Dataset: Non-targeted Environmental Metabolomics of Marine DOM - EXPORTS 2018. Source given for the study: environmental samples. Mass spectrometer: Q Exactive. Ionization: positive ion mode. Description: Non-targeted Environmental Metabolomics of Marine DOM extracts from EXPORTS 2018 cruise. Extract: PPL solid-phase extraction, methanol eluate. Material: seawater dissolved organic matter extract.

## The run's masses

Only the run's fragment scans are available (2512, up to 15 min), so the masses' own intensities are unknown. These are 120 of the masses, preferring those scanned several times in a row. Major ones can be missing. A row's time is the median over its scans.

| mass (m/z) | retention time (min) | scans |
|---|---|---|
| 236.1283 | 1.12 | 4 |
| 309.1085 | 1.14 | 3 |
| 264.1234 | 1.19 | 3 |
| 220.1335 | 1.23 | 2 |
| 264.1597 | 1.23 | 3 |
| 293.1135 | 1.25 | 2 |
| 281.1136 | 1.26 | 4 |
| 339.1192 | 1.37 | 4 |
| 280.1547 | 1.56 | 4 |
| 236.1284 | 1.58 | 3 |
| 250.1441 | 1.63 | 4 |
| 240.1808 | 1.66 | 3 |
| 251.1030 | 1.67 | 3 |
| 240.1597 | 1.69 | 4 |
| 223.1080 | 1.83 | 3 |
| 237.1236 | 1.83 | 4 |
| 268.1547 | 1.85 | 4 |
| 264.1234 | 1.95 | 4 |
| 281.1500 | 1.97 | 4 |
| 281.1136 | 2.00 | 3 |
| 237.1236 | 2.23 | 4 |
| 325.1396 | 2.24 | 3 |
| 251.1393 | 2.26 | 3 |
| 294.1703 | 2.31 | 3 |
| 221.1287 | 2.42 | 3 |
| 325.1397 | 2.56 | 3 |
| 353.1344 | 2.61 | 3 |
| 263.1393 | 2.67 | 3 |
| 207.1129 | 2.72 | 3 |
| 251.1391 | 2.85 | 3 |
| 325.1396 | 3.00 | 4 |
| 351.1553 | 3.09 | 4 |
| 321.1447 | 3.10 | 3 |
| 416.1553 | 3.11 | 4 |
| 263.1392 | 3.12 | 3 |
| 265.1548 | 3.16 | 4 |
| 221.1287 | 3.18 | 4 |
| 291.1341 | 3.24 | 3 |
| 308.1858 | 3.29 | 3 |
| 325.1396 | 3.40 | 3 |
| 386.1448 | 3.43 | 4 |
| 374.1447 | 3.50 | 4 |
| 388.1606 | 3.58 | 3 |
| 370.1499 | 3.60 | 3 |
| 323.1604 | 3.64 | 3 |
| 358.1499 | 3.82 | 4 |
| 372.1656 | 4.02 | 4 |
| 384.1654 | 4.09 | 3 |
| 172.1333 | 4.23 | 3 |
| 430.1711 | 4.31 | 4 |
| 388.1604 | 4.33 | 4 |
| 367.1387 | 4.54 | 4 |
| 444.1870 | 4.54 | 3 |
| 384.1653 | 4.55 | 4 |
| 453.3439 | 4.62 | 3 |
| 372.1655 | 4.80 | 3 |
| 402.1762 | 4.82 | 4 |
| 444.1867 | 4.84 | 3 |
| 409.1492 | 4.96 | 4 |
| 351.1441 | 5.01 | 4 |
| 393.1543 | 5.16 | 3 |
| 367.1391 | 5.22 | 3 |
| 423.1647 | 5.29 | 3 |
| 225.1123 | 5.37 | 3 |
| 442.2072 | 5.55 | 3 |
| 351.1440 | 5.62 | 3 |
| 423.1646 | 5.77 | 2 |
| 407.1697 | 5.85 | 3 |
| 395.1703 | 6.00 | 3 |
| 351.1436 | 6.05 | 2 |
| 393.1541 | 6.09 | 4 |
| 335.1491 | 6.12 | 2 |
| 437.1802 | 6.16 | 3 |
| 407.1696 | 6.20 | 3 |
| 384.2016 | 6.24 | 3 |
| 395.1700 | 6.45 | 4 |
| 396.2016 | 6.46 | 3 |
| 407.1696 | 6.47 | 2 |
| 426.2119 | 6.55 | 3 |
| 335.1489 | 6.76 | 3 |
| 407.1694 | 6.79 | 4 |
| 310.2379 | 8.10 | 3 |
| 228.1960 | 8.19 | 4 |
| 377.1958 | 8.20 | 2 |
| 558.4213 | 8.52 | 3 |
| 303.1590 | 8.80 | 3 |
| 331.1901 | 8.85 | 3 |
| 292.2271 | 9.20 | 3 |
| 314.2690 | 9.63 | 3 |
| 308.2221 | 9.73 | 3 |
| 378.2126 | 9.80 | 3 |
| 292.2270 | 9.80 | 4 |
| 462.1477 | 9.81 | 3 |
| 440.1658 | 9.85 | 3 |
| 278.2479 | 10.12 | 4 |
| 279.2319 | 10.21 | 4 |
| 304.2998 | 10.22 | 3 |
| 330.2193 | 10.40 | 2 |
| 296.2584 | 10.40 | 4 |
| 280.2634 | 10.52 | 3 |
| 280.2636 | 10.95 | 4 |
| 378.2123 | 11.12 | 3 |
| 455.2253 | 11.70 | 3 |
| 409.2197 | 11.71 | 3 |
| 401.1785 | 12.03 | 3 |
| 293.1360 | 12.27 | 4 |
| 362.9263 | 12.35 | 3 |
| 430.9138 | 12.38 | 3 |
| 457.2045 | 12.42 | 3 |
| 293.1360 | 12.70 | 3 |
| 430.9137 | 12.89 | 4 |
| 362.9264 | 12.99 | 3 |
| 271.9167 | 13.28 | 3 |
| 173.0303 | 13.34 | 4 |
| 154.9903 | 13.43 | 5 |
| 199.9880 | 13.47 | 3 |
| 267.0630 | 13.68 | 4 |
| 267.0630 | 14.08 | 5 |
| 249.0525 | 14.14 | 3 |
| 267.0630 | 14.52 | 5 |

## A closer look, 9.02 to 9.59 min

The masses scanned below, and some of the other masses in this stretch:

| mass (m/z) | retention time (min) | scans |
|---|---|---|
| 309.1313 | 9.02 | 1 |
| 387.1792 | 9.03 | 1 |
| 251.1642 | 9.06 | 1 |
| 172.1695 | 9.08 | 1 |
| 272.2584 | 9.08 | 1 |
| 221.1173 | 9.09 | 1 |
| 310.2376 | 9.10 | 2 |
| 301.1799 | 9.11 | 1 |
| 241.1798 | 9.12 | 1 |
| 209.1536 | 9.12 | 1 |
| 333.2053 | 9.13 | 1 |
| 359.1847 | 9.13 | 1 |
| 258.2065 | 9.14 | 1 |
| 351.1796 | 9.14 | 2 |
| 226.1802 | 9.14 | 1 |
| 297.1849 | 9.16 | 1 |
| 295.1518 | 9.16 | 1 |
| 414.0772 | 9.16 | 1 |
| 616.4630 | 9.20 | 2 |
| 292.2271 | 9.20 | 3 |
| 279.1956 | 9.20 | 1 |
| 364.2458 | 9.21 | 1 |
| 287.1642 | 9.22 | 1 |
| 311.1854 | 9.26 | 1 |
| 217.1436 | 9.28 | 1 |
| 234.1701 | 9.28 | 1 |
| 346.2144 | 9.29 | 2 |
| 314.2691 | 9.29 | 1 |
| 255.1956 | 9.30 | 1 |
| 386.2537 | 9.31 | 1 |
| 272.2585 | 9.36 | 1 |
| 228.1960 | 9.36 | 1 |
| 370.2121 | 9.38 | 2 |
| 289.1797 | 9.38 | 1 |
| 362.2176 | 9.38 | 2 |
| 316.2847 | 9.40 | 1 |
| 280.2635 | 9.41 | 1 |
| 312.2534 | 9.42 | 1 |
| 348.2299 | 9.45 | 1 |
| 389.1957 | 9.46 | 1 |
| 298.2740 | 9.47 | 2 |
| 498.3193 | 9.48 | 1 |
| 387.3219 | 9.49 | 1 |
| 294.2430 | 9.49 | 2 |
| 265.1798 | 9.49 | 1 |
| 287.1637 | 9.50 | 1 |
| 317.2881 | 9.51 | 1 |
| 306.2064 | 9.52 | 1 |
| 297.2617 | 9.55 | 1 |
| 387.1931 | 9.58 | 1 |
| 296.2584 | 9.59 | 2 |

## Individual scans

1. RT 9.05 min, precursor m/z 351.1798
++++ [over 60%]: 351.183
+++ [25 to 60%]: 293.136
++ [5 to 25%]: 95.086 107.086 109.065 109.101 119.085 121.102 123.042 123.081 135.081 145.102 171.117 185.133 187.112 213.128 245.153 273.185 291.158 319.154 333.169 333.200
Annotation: Precursor loses H2O to 333.169, CH4O to 319.154, C2H4O2 to 291.158, C6H12O6 to 171.117. Fragments with one fitting formula: 145.102 C11H13+, 135.081 C9H11O+, 121.102 C9H13+, 119.085 C9H11+, 109.101 C8H13+, 109.065 C7H9O+, 107.086 C8H11+, 95.086 C7H11+. No formula scored well. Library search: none.

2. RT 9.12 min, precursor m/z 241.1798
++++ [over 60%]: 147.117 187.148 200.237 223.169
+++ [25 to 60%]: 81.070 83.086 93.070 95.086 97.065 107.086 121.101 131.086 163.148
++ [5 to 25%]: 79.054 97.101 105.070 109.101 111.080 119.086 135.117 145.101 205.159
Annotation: A weak lead: FA 14:2;O, C14H24O3, [M+H]+. Confidence 0.51.
Peak assignments: m/z 223.169 C14H23O2+ loss of H2O; m/z 205.159 C14H21O+ loss of 2 H2O; m/z 187.148 C14H19+ loss of 3 H2O; m/z 163.148 C12H19+ loss of C2H6O3; m/z 147.117 C11H15+; m/z 145.101 C11H13+; m/z 135.117 C10H15+; m/z 131.086 C10H11+; m/z 121.101 C9H13+; m/z 119.086 C9H11+; m/z 111.080 C7H11O+; m/z 109.101 C8H13+; m/z 107.086 C8H11+; m/z 105.070 C8H9+; m/z 97.101 C7H13+; m/z 97.065 C6H9O+; m/z 95.086 C7H11+; m/z 93.070 C7H9+; m/z 83.086 C6H11+; m/z 81.070 C6H9+; m/z 79.054 C6H7+

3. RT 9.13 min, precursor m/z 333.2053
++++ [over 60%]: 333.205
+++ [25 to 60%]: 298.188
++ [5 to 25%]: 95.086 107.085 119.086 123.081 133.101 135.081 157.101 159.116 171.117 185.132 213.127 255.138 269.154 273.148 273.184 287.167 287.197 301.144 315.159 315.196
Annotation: Tentative composition C20H29O4+. This scan alone may not settle the call. Confidence 0.70.
Peak assignments: m/z 333.205 C20H29O4+ (precursor); m/z 315.196 C20H27O3+ loss of H2O; m/z 273.148 C17H21O3+ loss of C3H8O; m/z 269.154 C18H21O2+; m/z 255.138 C17H19O2+; m/z 213.127 C15H17O+; m/z 185.132 C14H17+; m/z 171.117 C13H15+; m/z 159.116 C12H15+; m/z 157.101 C12H13+; m/z 135.081 C9H11O+; m/z 133.101 C10H13+; m/z 119.086 C9H11+; m/z 107.085 C8H11+; m/z 95.086 C7H11+

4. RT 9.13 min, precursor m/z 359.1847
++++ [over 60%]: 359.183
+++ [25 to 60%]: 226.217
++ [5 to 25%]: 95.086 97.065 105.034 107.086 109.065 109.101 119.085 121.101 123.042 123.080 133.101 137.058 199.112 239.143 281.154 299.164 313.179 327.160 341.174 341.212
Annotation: Tentative composition C21H27O5+. Another ion of the same compound would help confirm this. Confidence 0.78.
Peak assignments: m/z 359.183 C21H27O5+ (precursor); m/z 341.174 C21H25O4+ loss of H2O; m/z 327.160 C20H23O4+ loss of CH4O; m/z 313.179 C20H25O3+ loss of CH2O2; m/z 299.164 C19H23O3+ loss of C2H4O2; m/z 281.154 C19H21O2+ loss of C2H6O3; m/z 239.143 C17H19O+; m/z 199.112 C14H15O+; m/z 133.101 C10H13+; m/z 121.101 C9H13+; m/z 119.085 C9H11+; m/z 109.101 C8H13+; m/z 109.065 C7H9O+; m/z 107.086 C8H11+; m/z 105.034 C7H5O+; m/z 97.065 C6H9O+; m/z 95.086 C7H11+

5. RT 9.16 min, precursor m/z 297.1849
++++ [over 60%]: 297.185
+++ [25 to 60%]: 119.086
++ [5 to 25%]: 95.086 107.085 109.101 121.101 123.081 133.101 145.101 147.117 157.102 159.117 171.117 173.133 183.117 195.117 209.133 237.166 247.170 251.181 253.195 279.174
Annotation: Composition C20H25O2+; not identified further. Confidence 1.00.
Peak assignments: m/z 297.185 C20H25O2+ (precursor); m/z 279.174 C20H23O+ loss of H2O; m/z 253.195 C19H25+ loss of CO2; m/z 247.170 C16H23O2+ loss of C4H2; m/z 209.133 C16H17+ loss of C4H8O2; m/z 195.117 C15H15+; m/z 183.117 C14H15+; m/z 173.133 C13H17+; m/z 171.117 C13H15+; m/z 159.117 C12H15+; m/z 157.102 C12H13+; m/z 147.117 C11H15+; m/z 145.101 C11H13+; m/z 133.101 C10H13+; m/z 121.101 C9H13+; m/z 119.086 C9H11+; m/z 109.101 C8H13+; m/z 107.085 C8H11+; m/z 95.086 C7H11+

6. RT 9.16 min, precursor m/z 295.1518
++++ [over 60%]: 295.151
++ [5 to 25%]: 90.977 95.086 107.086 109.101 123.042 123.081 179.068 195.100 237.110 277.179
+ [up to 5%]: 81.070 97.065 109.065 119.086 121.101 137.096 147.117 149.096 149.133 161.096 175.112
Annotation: C14H24NaO5+; most likely C14H24O5 as [M+Na]+. No structure assigned. This scan alone may not settle the call. Confidence 0.70.
Peak assignments: m/z 295.151 C14H24NaO5+ (precursor); m/z 237.110 C11H18NaO4+ loss of C3H6O; m/z 195.100 C9H16NaO3+; m/z 179.068 C8H12NaO3+; m/z 175.112 C12H15O+; m/z 161.096 C11H13O+; m/z 149.133 C11H17+; m/z 149.096 C10H13O+; m/z 147.117 C11H15+; m/z 137.096 C9H13O+; m/z 123.042 C5H8NaO2+; m/z 121.101 C9H13+; m/z 119.086 C9H11+; m/z 109.101 C8H13+; m/z 109.065 C7H9O+; m/z 107.086 C8H11+; m/z 97.065 C6H9O+; m/z 95.086 C7H11+; m/z 81.070 C6H9+

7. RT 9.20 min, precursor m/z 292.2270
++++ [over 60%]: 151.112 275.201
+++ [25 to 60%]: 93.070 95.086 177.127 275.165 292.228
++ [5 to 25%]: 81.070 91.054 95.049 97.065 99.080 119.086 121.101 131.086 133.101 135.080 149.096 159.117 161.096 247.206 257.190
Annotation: Tentative composition C18H30NO2+. Confidence 0.79.
Peak assignments: m/z 292.228 C18H30NO2+ (precursor); m/z 275.201 C18H27O2+ loss of NH3; m/z 257.190 C18H25O+ loss of H2O + NH3; m/z 247.206 C17H27O+ loss of CH3NO; m/z 177.127 C12H17O+; m/z 161.096 C11H13O+; m/z 159.117 C12H15+; m/z 151.112 C10H15O+; m/z 149.096 C10H13O+; m/z 135.080 C9H11O+; m/z 133.101 C10H13+; m/z 131.086 C10H11+; m/z 121.101 C9H13+; m/z 119.086 C9H11+; m/z 99.080 C6H11O+; m/z 97.065 C6H9O+; m/z 95.086 C7H11+; m/z 95.049 C6H7O+; m/z 93.070 C7H9+; m/z 91.054 C7H7+; m/z 81.070 C6H9+

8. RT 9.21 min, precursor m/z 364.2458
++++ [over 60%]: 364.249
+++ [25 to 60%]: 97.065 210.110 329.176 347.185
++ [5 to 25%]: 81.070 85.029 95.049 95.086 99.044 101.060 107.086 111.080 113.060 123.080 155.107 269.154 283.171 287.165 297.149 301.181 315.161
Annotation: Fragments with one fitting formula: 155.107 C9H15O2+, 113.060 C6H9O2+, 111.080 C7H11O+, 107.086 C8H11+, 101.060 C5H9O2+, 99.044 C5H7O2+, 97.065 C6H9O+, 95.086 C7H11+, 95.049 C6H7O+, 85.029 C4H5O2+, 81.070 C6H9+. No formula scored well. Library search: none.

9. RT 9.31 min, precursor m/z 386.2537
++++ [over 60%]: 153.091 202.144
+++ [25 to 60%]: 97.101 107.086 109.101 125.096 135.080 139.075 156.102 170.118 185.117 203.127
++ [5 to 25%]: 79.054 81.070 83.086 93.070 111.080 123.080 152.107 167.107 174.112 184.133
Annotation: Composition C20H36NO6+; not identified further. Confidence 0.99.
Peak assignments: m/z 203.127 C10H19O4+; m/z 202.144 C10H20NO3+; m/z 185.117 C10H17O3+; m/z 184.133 C10H18NO2+; m/z 174.112 C8H16NO3+; m/z 170.118 C9H16NO2+; m/z 167.107 C10H15O2+; m/z 156.102 C8H14NO2+; m/z 153.091 C9H13O2+; m/z 152.107 C9H14NO+; m/z 139.075 C8H11O2+; m/z 135.080 C9H11O+; m/z 125.096 C8H13O+; m/z 111.080 C7H11O+; m/z 109.101 C8H13+; m/z 107.086 C8H11+; m/z 97.101 C7H13+; m/z 93.070 C7H9+; m/z 83.086 C6H11+; m/z 81.070 C6H9+; m/z 79.054 C6H7+

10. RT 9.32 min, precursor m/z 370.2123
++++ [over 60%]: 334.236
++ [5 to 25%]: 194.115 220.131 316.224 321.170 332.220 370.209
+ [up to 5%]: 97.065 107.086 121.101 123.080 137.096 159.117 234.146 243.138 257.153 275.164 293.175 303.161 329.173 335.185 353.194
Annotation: Tentative composition C18H34ClNNaO3+. Confidence 0.57.
Peak assignments: m/z 370.209 C18H34ClNNaO3+ (precursor); m/z 334.236 C18H33NNaO3+ loss of HCl; m/z 220.131 C11H19NNaO2+; m/z 194.115 C9H17NNaO2+

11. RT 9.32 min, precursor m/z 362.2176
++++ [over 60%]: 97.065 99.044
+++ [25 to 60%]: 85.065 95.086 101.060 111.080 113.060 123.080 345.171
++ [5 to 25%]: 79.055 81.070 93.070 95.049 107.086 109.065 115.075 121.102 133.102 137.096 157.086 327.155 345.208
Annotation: C17H32NO7+; most likely C17H28O7 as [M+NH4]+. No structure assigned. Confidence 0.82.
Peak assignments: m/z 157.086 C8H13O3+; m/z 137.096 C9H13O+; m/z 133.102 C10H13+; m/z 121.102 C9H13+; m/z 115.075 C6H11O2+; m/z 113.060 C6H9O2+; m/z 111.080 C7H11O+; m/z 109.065 C7H9O+; m/z 107.086 C8H11+; m/z 101.060 C5H9O2+; m/z 99.044 C5H7O2+; m/z 97.065 C6H9O+; m/z 95.086 C7H11+; m/z 95.049 C6H7O+; m/z 93.070 C7H9+; m/z 85.065 C5H9O+; m/z 81.070 C6H9+; m/z 79.055 C6H7+

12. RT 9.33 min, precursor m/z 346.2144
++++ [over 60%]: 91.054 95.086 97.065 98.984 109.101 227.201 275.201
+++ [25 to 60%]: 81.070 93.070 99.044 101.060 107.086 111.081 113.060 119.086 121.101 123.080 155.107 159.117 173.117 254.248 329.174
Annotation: Fragments with one fitting formula: 173.117 C9H17O3+, 159.117 C12H15+, 155.107 C9H15O2+, 121.101 C9H13+, 119.086 C9H11+, 113.060 C6H9O2+, 111.081 C7H11O+, 109.101 C8H13+, 107.086 C8H11+, 101.060 C5H9O2+, 99.044 C5H7O2+, 97.065 C6H9O+, 95.086 C7H11+, 93.070 C7H9+, 91.054 C7H7+, 81.070 C6H9+. Formula candidates: C17H33NO4P+ 0.14. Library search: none.

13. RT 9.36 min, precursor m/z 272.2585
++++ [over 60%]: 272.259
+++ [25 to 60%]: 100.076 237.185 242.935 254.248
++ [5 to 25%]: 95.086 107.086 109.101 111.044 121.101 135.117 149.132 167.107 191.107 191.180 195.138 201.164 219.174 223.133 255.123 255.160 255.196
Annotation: Composition C16H34NO2+; not identified further.

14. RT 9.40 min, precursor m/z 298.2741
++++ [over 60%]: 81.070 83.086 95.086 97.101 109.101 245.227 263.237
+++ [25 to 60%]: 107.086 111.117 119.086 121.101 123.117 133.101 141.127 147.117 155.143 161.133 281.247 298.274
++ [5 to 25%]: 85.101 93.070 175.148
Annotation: Composition C18H36NO2+; not identified further. Confidence 1.00. Class: Fatty Acyls.
Peak assignments: m/z 298.274 C18H36NO2+ (precursor); m/z 281.247 C18H33O2+ loss of NH3; m/z 263.237 C18H31O+ loss of H2O + NH3; m/z 245.227 C18H29+ loss of 2 H2O + NH3; m/z 161.133 C12H17+; m/z 155.143 C10H19O+; m/z 147.117 C11H15+; m/z 141.127 C9H17O+; m/z 133.101 C10H13+; m/z 123.117 C9H15+; m/z 121.101 C9H13+; m/z 119.086 C9H11+; m/z 111.117 C8H15+; m/z 109.101 C8H13+; m/z 107.086 C8H11+; m/z 97.101 C7H13+; m/z 95.086 C7H11+; m/z 93.070 C7H9+; m/z 85.101 C6H13+; m/z 83.086 C6H11+; m/z 81.070 C6H9+

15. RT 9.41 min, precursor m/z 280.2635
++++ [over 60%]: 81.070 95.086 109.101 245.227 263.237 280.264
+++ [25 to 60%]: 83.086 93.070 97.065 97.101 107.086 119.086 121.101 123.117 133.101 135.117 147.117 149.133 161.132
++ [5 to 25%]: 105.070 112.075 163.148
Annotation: Likely the lipid FA 18:2 amide (C18H33NO, [M+H]+). Confidence 0.78.
Peak assignments: m/z 280.264 C18H34NO+ (precursor); m/z 263.237 C18H31O+ loss of NH3; m/z 245.227 C18H29+ loss of H2O + NH3; m/z 163.148 C12H19+; m/z 149.133 C11H17+; m/z 147.117 C11H15+; m/z 135.117 C10H15+; m/z 133.101 C10H13+; m/z 123.117 C9H15+; m/z 121.101 C9H13+; m/z 119.086 C9H11+; m/z 112.075 C6H10NO+; m/z 109.101 C8H13+; m/z 107.086 C8H11+; m/z 105.070 C8H9+; m/z 97.101 C7H13+; m/z 97.065 C6H9O+; m/z 95.086 C7H11+; m/z 93.070 C7H9+; m/z 83.086 C6H11+; m/z 81.070 C6H9+

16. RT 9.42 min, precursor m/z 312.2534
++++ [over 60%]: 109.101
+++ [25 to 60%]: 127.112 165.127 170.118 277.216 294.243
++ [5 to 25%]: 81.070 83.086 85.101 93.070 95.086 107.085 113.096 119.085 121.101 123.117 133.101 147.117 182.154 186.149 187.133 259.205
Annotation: Composition C18H34NO3+; not identified further. Confidence 1.00.
Peak assignments: m/z 294.243 C18H32NO2+ loss of H2O; m/z 277.216 C18H29O2+ loss of H2O + NH3; m/z 259.205 C18H27O+ loss of 2 H2O + NH3; m/z 187.133 C10H19O3+; m/z 186.149 C10H20NO2+; m/z 182.154 C11H20NO+; m/z 170.118 C9H16NO2+; m/z 165.127 C11H17O+; m/z 147.117 C11H15+; m/z 133.101 C10H13+; m/z 127.112 C8H15O+; m/z 123.117 C9H15+; m/z 121.101 C9H13+; m/z 119.085 C9H11+; m/z 113.096 C7H13O+; m/z 109.101 C8H13+; m/z 107.085 C8H11+; m/z 95.086 C7H11+; m/z 93.070 C7H9+; m/z 85.101 C6H13+; m/z 83.086 C6H11+; m/z 81.070 C6H9+

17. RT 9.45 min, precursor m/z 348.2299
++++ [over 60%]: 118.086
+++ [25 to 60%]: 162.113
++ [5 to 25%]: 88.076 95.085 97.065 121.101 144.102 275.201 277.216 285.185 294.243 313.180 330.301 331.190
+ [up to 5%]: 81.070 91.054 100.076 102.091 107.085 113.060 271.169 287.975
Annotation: Fragments with one fitting formula: 162.113 C7H16NO3+, 144.102 C7H14NO2+, 121.101 C9H13+, 118.086 C5H12NO2+, 97.065 C6H9O+, 95.085 C7H11+, 88.076 C4H10NO+. Formula candidates: C17H35NO4P+ 0.09. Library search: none.

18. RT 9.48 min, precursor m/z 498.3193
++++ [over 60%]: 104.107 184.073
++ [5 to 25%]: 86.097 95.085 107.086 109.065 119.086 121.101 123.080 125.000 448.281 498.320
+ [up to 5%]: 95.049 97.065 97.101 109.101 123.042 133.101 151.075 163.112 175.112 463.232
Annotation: C23H49NO8P+; most likely C23H48NO8P as [M+H]+. No structure assigned. Confidence 0.95. Class: Glycerophospholipids.
Peak assignments: m/z 498.320 C23H49NO8P+ (precursor); m/z 184.073 C5H15NO4P+; m/z 175.112 C12H15O+; m/z 151.075 C9H11O2+; m/z 133.101 C10H13+; m/z 125.000 C2H6O4P+; m/z 121.101 C9H13+; m/z 119.086 C9H11+; m/z 109.101 C8H13+; m/z 109.065 C7H9O+; m/z 107.086 C8H11+; m/z 104.107 C5H14NO+; m/z 97.101 C7H13+; m/z 97.065 C6H9O+; m/z 95.085 C7H11+; m/z 95.049 C6H7O+; m/z 86.097 C5H12N+

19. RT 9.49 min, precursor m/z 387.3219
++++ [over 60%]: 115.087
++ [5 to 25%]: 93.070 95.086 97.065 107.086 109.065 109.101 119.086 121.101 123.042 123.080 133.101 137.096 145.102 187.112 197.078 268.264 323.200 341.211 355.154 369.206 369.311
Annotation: Tentative composition C21H43N2O4+. The call may need more than this one scan. Confidence 0.55.
Peak assignments: m/z 369.311 C21H41N2O3+ loss of H2O; m/z 268.264 C17H34NO+; m/z 187.112 C13H15O+; m/z 145.102 C11H13+; m/z 137.096 C9H13O+; m/z 133.101 C10H13+; m/z 121.101 C9H13+; m/z 119.086 C9H11+; m/z 115.087 C5H11N2O+; m/z 109.101 C8H13+; m/z 109.065 C7H9O+; m/z 107.086 C8H11+; m/z 97.065 C6H9O+; m/z 95.086 C7H11+; m/z 93.070 C7H9+

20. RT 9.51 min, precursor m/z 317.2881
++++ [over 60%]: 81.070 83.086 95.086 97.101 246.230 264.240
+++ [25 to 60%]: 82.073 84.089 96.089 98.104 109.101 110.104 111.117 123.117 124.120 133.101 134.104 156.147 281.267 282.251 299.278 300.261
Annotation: Precursor loses NH3 to 300.261, H2O to 299.278, H2O + NH3 to 282.251, 2 H2O to 281.267. Fragments with one fitting formula: 111.117 C8H15+, 109.101 C8H13+, 97.101 C7H13+, 95.086 C7H11+, 83.086 C6H11+, 81.070 C6H9+. No formula scored well. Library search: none.

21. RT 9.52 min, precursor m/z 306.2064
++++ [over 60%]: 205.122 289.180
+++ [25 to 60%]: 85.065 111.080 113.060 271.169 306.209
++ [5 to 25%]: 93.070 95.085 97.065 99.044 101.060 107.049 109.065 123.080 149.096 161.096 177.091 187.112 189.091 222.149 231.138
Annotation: Composition C18H28NO3+; not identified further. Confidence 1.00.
Peak assignments: m/z 306.209 C18H28NO3+ (precursor); m/z 289.180 C18H25O3+ loss of NH3; m/z 271.169 C18H23O2+ loss of H2O + NH3; m/z 231.138 C15H19O2+ loss of C3H9NO; m/z 222.149 C13H20NO2+ loss of C5H8O; m/z 205.122 C13H17O2+; m/z 189.091 C12H13O2+; m/z 187.112 C13H15O+; m/z 177.091 C11H13O2+; m/z 161.096 C11H13O+; m/z 149.096 C10H13O+; m/z 113.060 C6H9O2+; m/z 111.080 C7H11O+; m/z 109.065 C7H9O+; m/z 107.049 C7H7O+; m/z 101.060 C5H9O2+; m/z 99.044 C5H7O2+; m/z 97.065 C6H9O+; m/z 95.085 C7H11+; m/z 93.070 C7H9+; m/z 85.065 C5H9O+

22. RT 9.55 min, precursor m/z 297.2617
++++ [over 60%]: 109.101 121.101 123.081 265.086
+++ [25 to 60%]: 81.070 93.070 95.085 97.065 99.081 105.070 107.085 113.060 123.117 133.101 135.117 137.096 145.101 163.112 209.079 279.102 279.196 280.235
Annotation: Tentative composition C18H34NO2+. What was isolated is the M+1 isotope of that ion. Confidence 0.63.

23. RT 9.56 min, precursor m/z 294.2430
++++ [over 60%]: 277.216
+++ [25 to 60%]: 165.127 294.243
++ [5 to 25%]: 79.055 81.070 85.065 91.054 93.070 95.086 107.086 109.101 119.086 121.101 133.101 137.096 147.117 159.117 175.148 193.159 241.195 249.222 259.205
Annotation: Composition C18H32NO2+; not identified further. Confidence 1.00.
Peak assignments: m/z 294.243 C18H32NO2+ (precursor); m/z 277.216 C18H29O2+ loss of NH3; m/z 259.205 C18H27O+ loss of H2O + NH3; m/z 249.222 C17H29O+ loss of CH3NO; m/z 241.195 C18H25+ loss of 2 H2O + NH3; m/z 193.159 C13H21O+; m/z 175.148 C13H19+; m/z 165.127 C11H17O+; m/z 159.117 C12H15+; m/z 147.117 C11H15+; m/z 137.096 C9H13O+; m/z 133.101 C10H13+; m/z 121.101 C9H13+; m/z 119.086 C9H11+; m/z 109.101 C8H13+; m/z 107.086 C8H11+; m/z 95.086 C7H11+; m/z 93.070 C7H9+; m/z 91.054 C7H7+; m/z 85.065 C5H9O+; m/z 81.070 C6H9+; m/z 79.055 C6H7+

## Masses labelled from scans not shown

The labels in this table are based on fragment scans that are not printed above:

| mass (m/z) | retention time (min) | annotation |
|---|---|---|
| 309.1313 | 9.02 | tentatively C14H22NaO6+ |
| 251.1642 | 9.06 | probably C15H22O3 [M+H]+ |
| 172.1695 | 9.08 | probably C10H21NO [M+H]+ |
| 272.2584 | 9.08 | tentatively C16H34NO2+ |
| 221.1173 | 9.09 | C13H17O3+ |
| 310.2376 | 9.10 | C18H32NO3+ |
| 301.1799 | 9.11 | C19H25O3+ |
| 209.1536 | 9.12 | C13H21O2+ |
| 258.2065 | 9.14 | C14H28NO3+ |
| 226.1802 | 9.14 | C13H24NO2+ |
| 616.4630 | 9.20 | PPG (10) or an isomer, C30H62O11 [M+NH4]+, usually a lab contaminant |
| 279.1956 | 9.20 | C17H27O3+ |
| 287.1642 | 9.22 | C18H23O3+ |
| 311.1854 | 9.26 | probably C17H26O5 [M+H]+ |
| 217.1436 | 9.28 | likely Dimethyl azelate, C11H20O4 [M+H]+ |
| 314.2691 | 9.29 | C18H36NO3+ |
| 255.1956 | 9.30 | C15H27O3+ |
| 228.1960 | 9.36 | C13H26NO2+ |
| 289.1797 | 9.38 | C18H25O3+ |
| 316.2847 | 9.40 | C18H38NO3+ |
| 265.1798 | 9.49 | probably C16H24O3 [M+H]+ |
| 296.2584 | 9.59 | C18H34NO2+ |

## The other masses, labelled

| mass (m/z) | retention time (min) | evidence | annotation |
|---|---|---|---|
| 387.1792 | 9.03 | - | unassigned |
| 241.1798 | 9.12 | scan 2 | tentatively FA 14:2;O, C14H24O3 [M+H]+ |
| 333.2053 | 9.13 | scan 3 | tentatively C20H29O4+ |
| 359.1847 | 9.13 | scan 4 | tentatively C21H27O5+ |
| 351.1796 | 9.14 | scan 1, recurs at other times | unassigned (perhaps background, or a peak's tail) |
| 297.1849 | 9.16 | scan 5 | C20H25O2+ |
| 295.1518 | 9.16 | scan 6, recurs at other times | probably C14H24O5 [M+Na]+ (perhaps background, or a peak's tail) |
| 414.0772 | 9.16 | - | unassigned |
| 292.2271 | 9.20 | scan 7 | tentatively C18H30NO2+ |
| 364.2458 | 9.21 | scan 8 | unassigned |
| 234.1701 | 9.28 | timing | probably [M+NH4]+ of the molecule that gives 217.1436 (likely Dimethyl azelate) |
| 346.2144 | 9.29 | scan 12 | unassigned |
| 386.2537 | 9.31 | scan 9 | C20H36NO6+ |
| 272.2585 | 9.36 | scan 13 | probably C16H34NO2+ |
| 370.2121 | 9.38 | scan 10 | tentatively C18H34ClNNaO3+ |
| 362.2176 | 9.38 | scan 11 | probably C17H28O7 [M+NH4]+ |
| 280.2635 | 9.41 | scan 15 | likely FA 18:2 amide, C18H33NO [M+H]+ |
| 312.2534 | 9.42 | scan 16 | C18H34NO3+ |
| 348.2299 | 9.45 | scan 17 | unassigned |
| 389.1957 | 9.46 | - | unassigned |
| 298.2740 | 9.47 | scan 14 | C18H36NO2+ |
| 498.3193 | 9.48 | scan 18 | probably C23H48NO8P [M+H]+ |
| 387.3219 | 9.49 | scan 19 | tentatively C21H43N2O4+ |
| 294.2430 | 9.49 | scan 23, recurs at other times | C18H32NO2+ (perhaps background, or a peak's tail) |
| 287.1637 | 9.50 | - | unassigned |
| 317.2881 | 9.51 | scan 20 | unassigned |
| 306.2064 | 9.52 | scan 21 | C18H28NO3+ |
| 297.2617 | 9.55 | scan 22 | perhaps an isotope peak of C18H34NO2+ |
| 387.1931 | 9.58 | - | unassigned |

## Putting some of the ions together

- At 9.28 min, 2 masses probably come from one molecule, likely Dimethyl azelate (C11H20O4): 217.1436 [M+H]+ and 234.1701 [M+NH4]+.